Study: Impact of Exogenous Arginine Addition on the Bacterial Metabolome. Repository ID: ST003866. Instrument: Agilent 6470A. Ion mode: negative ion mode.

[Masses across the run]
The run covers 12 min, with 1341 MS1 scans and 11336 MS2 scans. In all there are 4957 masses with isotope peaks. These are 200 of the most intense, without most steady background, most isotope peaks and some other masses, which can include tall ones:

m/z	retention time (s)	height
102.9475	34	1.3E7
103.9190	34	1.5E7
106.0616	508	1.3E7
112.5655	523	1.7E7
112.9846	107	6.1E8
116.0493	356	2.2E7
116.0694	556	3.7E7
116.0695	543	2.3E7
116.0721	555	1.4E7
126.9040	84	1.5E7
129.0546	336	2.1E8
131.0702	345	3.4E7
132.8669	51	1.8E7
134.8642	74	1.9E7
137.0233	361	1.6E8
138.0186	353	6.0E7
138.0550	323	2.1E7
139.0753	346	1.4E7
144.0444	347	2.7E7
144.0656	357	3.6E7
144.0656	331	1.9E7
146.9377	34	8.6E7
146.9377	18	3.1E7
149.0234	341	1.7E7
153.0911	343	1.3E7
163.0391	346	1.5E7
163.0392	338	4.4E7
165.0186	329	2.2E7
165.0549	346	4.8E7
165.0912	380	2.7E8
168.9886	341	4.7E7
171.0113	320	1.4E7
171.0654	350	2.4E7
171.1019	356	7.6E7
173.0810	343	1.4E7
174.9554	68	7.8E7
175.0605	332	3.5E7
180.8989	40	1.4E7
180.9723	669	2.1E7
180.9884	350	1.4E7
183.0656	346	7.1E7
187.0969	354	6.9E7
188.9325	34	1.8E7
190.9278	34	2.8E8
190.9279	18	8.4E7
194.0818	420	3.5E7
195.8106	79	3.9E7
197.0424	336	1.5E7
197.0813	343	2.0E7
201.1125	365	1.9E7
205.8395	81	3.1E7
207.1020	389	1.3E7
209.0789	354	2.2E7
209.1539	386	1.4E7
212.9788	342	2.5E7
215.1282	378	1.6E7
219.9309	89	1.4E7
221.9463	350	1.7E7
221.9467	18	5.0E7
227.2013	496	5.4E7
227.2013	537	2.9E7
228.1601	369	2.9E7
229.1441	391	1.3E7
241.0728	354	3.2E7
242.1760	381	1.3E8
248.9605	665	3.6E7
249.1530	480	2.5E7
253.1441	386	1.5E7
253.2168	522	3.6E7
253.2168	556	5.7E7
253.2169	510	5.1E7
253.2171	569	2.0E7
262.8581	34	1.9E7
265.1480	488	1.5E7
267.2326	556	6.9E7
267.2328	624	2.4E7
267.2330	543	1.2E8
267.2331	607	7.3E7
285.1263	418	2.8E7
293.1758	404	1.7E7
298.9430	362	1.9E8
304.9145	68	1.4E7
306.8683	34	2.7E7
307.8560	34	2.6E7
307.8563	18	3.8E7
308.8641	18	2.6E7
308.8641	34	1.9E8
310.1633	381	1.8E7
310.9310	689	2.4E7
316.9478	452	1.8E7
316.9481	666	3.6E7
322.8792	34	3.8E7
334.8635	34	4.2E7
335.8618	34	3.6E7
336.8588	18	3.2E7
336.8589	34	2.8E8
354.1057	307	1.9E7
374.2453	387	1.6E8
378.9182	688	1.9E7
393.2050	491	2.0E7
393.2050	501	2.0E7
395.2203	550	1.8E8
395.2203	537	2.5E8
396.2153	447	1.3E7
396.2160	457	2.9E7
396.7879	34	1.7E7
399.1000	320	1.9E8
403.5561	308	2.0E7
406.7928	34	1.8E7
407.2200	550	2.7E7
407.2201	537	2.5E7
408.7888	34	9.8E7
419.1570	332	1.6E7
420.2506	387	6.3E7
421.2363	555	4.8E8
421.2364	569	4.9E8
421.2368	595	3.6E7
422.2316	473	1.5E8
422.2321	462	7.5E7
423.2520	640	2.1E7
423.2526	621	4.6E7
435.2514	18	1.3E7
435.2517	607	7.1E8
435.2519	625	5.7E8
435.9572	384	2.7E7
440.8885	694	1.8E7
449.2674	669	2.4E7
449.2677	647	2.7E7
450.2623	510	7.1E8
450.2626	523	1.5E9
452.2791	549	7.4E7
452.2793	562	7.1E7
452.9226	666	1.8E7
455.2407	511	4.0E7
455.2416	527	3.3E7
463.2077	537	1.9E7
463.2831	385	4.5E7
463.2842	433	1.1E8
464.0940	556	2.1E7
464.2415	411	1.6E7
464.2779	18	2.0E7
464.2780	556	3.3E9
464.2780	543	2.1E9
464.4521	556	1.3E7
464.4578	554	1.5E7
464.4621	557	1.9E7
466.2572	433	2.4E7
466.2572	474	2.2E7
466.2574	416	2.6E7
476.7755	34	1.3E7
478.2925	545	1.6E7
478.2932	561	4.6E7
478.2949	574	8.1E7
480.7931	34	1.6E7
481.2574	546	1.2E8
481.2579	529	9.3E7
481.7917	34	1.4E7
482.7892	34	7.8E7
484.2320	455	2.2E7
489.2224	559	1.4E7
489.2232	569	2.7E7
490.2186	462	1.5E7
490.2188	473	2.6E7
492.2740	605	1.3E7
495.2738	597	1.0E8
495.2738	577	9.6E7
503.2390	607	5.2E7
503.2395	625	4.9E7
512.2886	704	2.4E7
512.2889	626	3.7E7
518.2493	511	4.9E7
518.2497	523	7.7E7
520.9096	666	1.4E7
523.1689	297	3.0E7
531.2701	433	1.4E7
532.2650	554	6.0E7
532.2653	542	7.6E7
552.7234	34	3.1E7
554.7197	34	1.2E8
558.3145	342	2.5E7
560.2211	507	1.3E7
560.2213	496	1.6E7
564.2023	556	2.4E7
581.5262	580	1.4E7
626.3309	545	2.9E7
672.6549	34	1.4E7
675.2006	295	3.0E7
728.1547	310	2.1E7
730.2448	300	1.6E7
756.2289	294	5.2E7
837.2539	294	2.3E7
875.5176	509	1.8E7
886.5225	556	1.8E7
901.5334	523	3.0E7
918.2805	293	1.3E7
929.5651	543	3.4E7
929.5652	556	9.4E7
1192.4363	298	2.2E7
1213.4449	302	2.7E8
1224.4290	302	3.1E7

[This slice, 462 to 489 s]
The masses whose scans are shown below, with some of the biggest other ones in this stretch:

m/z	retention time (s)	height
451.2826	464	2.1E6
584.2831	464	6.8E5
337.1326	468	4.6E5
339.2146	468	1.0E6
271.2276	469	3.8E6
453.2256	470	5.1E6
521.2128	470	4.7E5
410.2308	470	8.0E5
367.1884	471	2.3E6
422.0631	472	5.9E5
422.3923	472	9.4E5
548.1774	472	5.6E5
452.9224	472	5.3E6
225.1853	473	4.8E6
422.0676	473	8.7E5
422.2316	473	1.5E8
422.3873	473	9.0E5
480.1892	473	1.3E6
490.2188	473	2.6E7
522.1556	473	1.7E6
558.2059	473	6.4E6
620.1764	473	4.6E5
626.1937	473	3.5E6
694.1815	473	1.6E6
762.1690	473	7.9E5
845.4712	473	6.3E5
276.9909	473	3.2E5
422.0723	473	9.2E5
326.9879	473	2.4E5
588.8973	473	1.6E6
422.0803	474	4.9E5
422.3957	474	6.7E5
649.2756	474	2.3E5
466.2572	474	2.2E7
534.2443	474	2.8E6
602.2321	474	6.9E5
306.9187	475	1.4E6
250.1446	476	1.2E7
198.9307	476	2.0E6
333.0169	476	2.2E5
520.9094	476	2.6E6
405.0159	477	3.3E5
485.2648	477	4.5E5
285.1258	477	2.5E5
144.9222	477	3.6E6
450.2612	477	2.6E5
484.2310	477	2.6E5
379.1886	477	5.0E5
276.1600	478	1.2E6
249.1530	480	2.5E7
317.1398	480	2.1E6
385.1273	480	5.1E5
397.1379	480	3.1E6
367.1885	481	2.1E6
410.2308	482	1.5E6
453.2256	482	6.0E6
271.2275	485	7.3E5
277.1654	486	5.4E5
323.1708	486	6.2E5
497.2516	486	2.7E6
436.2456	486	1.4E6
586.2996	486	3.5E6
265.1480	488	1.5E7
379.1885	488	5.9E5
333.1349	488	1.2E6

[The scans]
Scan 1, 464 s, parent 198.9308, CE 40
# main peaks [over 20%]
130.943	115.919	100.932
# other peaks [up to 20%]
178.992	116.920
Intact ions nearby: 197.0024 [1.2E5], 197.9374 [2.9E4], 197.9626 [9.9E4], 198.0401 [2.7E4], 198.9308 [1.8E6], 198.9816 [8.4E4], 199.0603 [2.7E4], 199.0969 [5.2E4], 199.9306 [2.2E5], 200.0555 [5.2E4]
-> Likely inorganic or metal-containing ion. (p = 0.80)

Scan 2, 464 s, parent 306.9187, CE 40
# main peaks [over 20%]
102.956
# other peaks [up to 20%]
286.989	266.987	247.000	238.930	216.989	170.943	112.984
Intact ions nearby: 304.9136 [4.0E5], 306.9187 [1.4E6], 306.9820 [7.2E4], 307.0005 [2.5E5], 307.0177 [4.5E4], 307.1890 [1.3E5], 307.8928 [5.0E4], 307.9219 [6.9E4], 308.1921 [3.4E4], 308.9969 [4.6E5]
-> Likely inorganic or metal-containing ion. (p = 0.80)

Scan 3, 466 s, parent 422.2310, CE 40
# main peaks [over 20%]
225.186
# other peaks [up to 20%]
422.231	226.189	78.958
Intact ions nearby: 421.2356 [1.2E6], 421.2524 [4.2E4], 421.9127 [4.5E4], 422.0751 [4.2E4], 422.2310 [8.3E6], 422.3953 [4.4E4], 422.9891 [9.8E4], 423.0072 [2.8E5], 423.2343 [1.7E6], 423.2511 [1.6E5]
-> [M-H]- of LPE 14:1, C19H38NO7P (rule-based lipid annotation).
Peaks:
  m/z 78.958 O3P-
  m/z 225.186 C14H25O2-
  m/z 422.231 precursor

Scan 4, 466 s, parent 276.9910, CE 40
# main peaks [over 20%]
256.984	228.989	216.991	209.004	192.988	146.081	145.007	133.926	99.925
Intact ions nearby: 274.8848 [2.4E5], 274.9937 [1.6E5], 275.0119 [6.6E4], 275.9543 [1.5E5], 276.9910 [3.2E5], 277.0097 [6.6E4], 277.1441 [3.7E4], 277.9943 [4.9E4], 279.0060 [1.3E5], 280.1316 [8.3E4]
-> Losses from the precursor: HF to 256.984.

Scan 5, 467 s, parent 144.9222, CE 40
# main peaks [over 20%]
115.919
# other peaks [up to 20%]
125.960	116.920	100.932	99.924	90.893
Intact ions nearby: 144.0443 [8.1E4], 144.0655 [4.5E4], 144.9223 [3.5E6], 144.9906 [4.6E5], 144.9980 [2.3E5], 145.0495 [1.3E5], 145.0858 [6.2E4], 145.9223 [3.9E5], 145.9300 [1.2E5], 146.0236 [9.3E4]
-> Probably not a sample metabolite as such: iron adduct ion, FeC2HO4-. This scan alone may not settle the call. (p = 0.94)

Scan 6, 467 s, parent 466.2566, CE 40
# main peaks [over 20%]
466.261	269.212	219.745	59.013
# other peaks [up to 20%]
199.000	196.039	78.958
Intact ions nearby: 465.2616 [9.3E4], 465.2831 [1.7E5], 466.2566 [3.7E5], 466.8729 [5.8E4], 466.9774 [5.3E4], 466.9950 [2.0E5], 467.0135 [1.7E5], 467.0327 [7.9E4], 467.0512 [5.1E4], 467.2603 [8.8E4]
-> Tentatively the lipid PE 16:0 (C21H42NO8P, [M-H]-). (p = 0.92).
Peaks:
  m/z 59.013 C2H3O2-
  m/z 78.958 O3P-
  m/z 199.000 C4H8O7P-
  m/z 269.212 C16H29O3-

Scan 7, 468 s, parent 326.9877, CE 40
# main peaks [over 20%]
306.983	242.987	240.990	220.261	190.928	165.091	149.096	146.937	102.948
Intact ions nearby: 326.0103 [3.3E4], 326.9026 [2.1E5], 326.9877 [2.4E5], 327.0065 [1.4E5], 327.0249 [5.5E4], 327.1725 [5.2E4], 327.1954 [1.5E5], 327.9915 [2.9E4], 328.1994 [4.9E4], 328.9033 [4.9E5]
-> Likely inorganic or metal-containing ion. This scan alone may not settle the call. (p = 0.78) The spectrum may be mixed.

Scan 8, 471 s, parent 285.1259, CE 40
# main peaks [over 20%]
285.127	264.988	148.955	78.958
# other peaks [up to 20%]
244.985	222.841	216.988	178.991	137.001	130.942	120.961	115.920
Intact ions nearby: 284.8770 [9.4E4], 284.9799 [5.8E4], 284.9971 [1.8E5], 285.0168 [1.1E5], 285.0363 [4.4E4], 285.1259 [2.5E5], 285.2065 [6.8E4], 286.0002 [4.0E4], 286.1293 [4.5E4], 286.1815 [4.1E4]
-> Ion formula probably C14H22O4P-. The spectrum may be mixed.

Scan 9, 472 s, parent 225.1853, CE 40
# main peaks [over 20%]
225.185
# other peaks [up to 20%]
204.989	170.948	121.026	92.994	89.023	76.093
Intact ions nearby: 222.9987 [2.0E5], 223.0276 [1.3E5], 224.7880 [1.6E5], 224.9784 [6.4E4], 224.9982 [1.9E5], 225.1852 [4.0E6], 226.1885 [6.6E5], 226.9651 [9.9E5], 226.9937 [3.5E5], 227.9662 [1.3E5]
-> Elutes with scan 3, whose fragments include this mass, so it may be a piece formed before the scan. From this scan alone: Ion formula probably C14H25O2-.

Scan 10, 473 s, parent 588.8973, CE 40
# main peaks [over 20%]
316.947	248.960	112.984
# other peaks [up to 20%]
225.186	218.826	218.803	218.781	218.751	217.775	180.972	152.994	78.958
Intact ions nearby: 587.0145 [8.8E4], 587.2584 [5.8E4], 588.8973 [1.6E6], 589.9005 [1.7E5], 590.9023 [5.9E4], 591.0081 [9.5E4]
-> Likely inorganic or metal-containing ion. (p = 0.80)

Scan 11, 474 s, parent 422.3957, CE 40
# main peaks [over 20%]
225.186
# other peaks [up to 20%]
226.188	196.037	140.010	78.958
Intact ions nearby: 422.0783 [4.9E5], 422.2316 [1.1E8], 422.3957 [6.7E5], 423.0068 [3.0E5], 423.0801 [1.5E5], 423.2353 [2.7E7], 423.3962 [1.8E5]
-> Tentative formulas, best first: C27H52NO2- 0.32. The spectrum may be mixed.

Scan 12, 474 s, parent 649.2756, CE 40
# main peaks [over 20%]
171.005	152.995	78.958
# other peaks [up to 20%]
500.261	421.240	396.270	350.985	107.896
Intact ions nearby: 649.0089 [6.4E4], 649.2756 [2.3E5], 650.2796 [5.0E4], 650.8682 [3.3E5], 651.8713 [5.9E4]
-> Tentative formulas, best first: C33H46O11P- 0.31.

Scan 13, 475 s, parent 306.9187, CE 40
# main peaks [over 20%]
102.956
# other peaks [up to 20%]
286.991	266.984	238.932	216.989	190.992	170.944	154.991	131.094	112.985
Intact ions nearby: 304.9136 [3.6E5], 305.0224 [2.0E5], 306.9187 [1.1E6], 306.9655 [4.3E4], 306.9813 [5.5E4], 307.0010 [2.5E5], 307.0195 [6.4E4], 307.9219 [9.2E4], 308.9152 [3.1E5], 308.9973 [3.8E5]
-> Likely inorganic or metal-containing ion. (p = 0.80)

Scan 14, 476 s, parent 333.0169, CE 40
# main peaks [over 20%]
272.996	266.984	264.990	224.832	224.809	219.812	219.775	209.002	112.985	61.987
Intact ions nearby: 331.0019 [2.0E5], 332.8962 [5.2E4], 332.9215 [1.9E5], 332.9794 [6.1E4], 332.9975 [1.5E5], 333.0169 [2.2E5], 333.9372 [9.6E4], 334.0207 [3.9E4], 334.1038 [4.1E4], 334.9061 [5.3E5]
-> Likely inorganic or metal-containing ion. (p = 0.65) The spectrum may be mixed.

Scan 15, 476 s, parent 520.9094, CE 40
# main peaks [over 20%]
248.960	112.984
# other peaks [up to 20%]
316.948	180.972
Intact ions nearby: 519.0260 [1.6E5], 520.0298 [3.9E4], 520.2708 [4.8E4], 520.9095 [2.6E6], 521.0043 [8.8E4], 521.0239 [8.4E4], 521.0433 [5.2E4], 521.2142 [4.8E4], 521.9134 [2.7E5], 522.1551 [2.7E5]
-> Likely inorganic or metal-containing ion. (p = 0.80)

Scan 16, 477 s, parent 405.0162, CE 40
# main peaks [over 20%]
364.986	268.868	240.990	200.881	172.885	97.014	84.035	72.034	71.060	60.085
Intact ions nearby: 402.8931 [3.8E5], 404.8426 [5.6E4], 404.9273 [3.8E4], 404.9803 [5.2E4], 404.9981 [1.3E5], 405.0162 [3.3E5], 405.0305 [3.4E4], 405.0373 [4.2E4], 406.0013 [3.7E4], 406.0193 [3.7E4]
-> Likely inorganic or metal-containing ion. This scan alone may not settle the call. (p = 0.78) The spectrum may be mixed.

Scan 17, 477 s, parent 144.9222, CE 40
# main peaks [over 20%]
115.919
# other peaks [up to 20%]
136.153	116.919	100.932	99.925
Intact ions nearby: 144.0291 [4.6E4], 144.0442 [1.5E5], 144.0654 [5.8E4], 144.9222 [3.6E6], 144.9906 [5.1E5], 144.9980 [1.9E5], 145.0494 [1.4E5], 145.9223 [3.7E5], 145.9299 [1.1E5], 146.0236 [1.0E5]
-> Probably not a sample metabolite as such: iron adduct ion, FeC2HO4-. This scan alone may not settle the call. (p = 0.94)

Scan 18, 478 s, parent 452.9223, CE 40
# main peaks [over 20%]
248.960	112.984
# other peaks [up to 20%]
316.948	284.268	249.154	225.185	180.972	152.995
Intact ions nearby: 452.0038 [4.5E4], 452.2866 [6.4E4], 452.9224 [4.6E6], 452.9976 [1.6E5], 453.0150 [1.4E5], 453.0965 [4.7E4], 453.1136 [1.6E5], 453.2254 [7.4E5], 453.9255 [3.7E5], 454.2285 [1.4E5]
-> Probably not a sample metabolite as such: salt cluster ion, C7H7O14Na6-. (p = 0.90)

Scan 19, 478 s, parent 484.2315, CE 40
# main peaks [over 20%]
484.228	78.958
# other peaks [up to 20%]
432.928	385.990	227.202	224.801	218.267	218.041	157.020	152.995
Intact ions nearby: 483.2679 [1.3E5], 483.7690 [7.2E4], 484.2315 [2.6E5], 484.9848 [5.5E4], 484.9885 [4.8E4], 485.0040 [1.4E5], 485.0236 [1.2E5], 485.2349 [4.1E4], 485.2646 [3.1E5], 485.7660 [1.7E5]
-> Tentative formulas, best first: C20H39NO10P- 0.72. The first would be C20H40NO10P as [M-H]-. Under C20H39NO10P-: fragments: 227.202 C14H27O2-, 218.041 C4H13NO7P-, 152.995 C3H6O5P-, 78.958 O3P-.

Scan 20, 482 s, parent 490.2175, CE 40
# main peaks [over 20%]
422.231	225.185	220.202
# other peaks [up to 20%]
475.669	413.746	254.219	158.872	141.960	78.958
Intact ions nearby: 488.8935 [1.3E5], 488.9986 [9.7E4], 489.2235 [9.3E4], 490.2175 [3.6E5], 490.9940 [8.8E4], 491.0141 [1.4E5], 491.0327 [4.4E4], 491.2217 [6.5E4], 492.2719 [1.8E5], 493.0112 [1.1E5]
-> This mass peaks at the same time as that of scan 3, and together they fit one molecule, C19H38NO7P, as [M-H]- there and [M-H+HCOONa]- here. Probably LPE 14:1, C19H38NO7P, as [M-H+HCOONa]-. Another ion of the same compound would help confirm this. (p = 0.72).
Peaks:
  m/z 78.958 O3P-
  m/z 220.202 C13H27NNa-
  m/z 225.185 C14H25O2-

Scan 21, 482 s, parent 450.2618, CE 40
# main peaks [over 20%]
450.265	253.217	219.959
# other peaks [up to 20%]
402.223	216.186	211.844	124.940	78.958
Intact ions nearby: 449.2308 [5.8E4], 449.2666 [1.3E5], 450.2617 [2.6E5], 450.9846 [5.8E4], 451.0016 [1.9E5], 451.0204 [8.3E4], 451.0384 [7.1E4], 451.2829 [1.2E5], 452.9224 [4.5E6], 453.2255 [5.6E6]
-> Ion formula probably C21H41NO7P-. (p = 0.65) The spectrum may be mixed.
Peaks:
  m/z 78.958 O3P-
  m/z 253.217 C16H29O2-
  m/z 450.265 precursor

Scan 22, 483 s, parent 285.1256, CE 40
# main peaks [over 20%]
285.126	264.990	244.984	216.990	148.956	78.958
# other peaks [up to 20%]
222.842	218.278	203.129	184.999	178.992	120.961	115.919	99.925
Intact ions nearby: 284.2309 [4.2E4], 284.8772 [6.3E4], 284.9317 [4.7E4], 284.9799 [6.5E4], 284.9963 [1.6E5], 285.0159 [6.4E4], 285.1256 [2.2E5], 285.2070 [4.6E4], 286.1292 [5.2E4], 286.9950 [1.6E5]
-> Ion formula probably C14H22O4P-. The spectrum may be mixed.

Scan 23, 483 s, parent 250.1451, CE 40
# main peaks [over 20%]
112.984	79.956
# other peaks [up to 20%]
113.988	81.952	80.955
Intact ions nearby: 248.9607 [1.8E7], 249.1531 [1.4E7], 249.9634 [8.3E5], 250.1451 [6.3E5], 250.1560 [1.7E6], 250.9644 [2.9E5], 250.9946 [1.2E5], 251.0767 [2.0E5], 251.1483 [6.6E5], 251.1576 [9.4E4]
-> Likely inorganic or metal-containing ion. (p = 0.80) The spectrum may be mixed.

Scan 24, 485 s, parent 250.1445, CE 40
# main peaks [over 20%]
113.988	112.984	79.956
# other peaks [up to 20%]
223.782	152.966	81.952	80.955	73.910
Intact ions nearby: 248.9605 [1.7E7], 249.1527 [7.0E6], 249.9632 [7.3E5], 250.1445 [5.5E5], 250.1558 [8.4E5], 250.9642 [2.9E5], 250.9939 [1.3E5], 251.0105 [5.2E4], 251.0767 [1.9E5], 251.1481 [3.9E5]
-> Likely inorganic or metal-containing ion. (p = 0.80) The spectrum may be mixed.

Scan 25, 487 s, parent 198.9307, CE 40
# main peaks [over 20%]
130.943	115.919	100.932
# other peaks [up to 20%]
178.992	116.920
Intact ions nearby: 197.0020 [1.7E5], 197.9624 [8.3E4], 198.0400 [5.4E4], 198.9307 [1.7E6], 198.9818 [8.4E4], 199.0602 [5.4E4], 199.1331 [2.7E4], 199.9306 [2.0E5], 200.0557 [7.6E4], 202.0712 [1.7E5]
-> Likely inorganic or metal-containing ion. (p = 0.80)

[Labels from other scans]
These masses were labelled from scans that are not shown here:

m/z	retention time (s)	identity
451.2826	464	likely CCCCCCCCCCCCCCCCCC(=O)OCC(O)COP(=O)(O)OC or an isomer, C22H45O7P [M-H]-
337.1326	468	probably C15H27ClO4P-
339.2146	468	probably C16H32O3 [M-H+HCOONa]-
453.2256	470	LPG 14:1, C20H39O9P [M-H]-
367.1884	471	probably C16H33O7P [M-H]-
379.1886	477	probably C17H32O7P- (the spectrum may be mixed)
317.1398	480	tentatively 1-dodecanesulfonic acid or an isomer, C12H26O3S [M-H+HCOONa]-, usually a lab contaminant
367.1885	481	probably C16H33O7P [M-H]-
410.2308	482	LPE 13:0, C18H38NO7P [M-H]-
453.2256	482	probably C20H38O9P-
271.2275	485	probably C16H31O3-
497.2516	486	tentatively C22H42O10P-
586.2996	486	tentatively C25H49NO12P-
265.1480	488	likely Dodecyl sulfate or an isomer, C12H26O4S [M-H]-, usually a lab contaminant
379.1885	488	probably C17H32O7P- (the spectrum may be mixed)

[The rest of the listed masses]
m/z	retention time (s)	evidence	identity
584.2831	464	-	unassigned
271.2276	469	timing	probably [M-H]- of the molecule that gives 339.2146 (C16H32O3)
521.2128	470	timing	probably [M-H+HCOONa]- of the molecule that gives 453.2256 (LPG 14:1)
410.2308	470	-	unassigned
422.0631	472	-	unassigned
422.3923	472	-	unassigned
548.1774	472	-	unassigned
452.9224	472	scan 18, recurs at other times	probably a salt cluster ion (perhaps background, or a peak's tail)
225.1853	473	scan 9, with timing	C14H25O2-, probably an in-source fragment of the molecule that gives 422.2316 (LPE 14:1)
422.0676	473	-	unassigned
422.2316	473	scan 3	LPE 14:1, C19H38NO7P [M-H]-
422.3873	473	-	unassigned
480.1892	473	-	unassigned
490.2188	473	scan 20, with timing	probably [M-H+HCOONa]- of the molecule that gives 422.2316 (LPE 14:1)
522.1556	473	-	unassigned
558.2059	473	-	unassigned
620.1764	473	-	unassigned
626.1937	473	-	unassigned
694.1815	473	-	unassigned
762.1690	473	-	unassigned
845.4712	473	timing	probably [2M-H]- of the molecule that gives 422.2316 (LPE 14:1)
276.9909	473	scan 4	unassigned
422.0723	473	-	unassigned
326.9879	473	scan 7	probably an inorganic or metal-containing ion
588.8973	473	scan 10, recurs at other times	probably an inorganic or metal-containing ion (perhaps background, or a peak's tail)
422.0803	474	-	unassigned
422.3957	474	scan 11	unassigned
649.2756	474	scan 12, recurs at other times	unassigned (perhaps background, or a peak's tail)
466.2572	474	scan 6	tentatively PE 16:0, C21H42NO8P [M-H]-
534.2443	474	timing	probably [M-H+HCOONa]- of the molecule that gives 466.2572 (tentatively PE 16:0)
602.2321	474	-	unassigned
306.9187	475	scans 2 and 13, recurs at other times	probably an inorganic or metal-containing ion (perhaps background, or a peak's tail)
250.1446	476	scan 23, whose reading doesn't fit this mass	unassigned
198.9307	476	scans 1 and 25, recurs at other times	probably an inorganic or metal-containing ion (perhaps background, or a peak's tail)
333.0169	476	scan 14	probably an inorganic or metal-containing ion
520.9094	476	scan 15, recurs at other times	probably an inorganic or metal-containing ion (perhaps background, or a peak's tail)
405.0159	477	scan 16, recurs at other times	probably an inorganic or metal-containing ion (perhaps background, or a peak's tail)
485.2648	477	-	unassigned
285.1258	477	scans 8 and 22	tentatively C14H22O4P- (the spectrum may be mixed)
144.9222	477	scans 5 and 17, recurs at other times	probably an iron adduct ion (perhaps background, or a peak's tail)
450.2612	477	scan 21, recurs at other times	tentatively C21H41NO7P- (the spectrum may be mixed) (perhaps background, or a peak's tail)
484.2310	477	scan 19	unassigned
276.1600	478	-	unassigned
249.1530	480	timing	probably [M-H]- of the molecule that gives 317.1398 (tentatively 1-dodecanesulfonic acid or an isomer), usually a lab contaminant
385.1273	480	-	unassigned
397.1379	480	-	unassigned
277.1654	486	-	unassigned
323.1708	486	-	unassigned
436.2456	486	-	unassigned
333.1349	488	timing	probably [M-H+HCOONa]- of the molecule that gives 265.1480 (likely Dodecyl sulfate or an isomer), usually a lab contaminant

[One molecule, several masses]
- At 468 s, 2 masses probably come from one molecule, C16H32O3: 339.2146 [M-H+HCOONa]- and 271.2276 [M-H]-.
- At 470 s, 2 masses probably come from one molecule, LPG 14:1 (C20H39O9P): 453.2256 [M-H]- and 521.2128 [M-H+HCOONa]-.
- At 473 s, 4 masses probably come from one molecule, LPE 14:1 (C19H38NO7P): 422.2316 [M-H]-, 490.2188 [M-H+HCOONa]-, 845.4712 [2M-H]- and 225.1853 fragment.
- At 474 s, 2 masses probably come from one molecule, tentatively PE 16:0 (C21H42NO8P): 466.2572 [M-H]- and 534.2443 [M-H+HCOONa]-.
- At 480 s, 2 masses probably come from one molecule, tentatively 1-dodecanesulfonic acid or an isomer (C12H26O3S), usually a lab contaminant: 317.1398 [M-H+HCOONa]- and 249.1530 [M-H]-.
- At 488 s, 2 masses probably come from one molecule, likely Dodecyl sulfate or an isomer (C12H26O4S), usually a lab contaminant: 265.1480 [M-H]- and 333.1349 [M-H+HCOONa]-.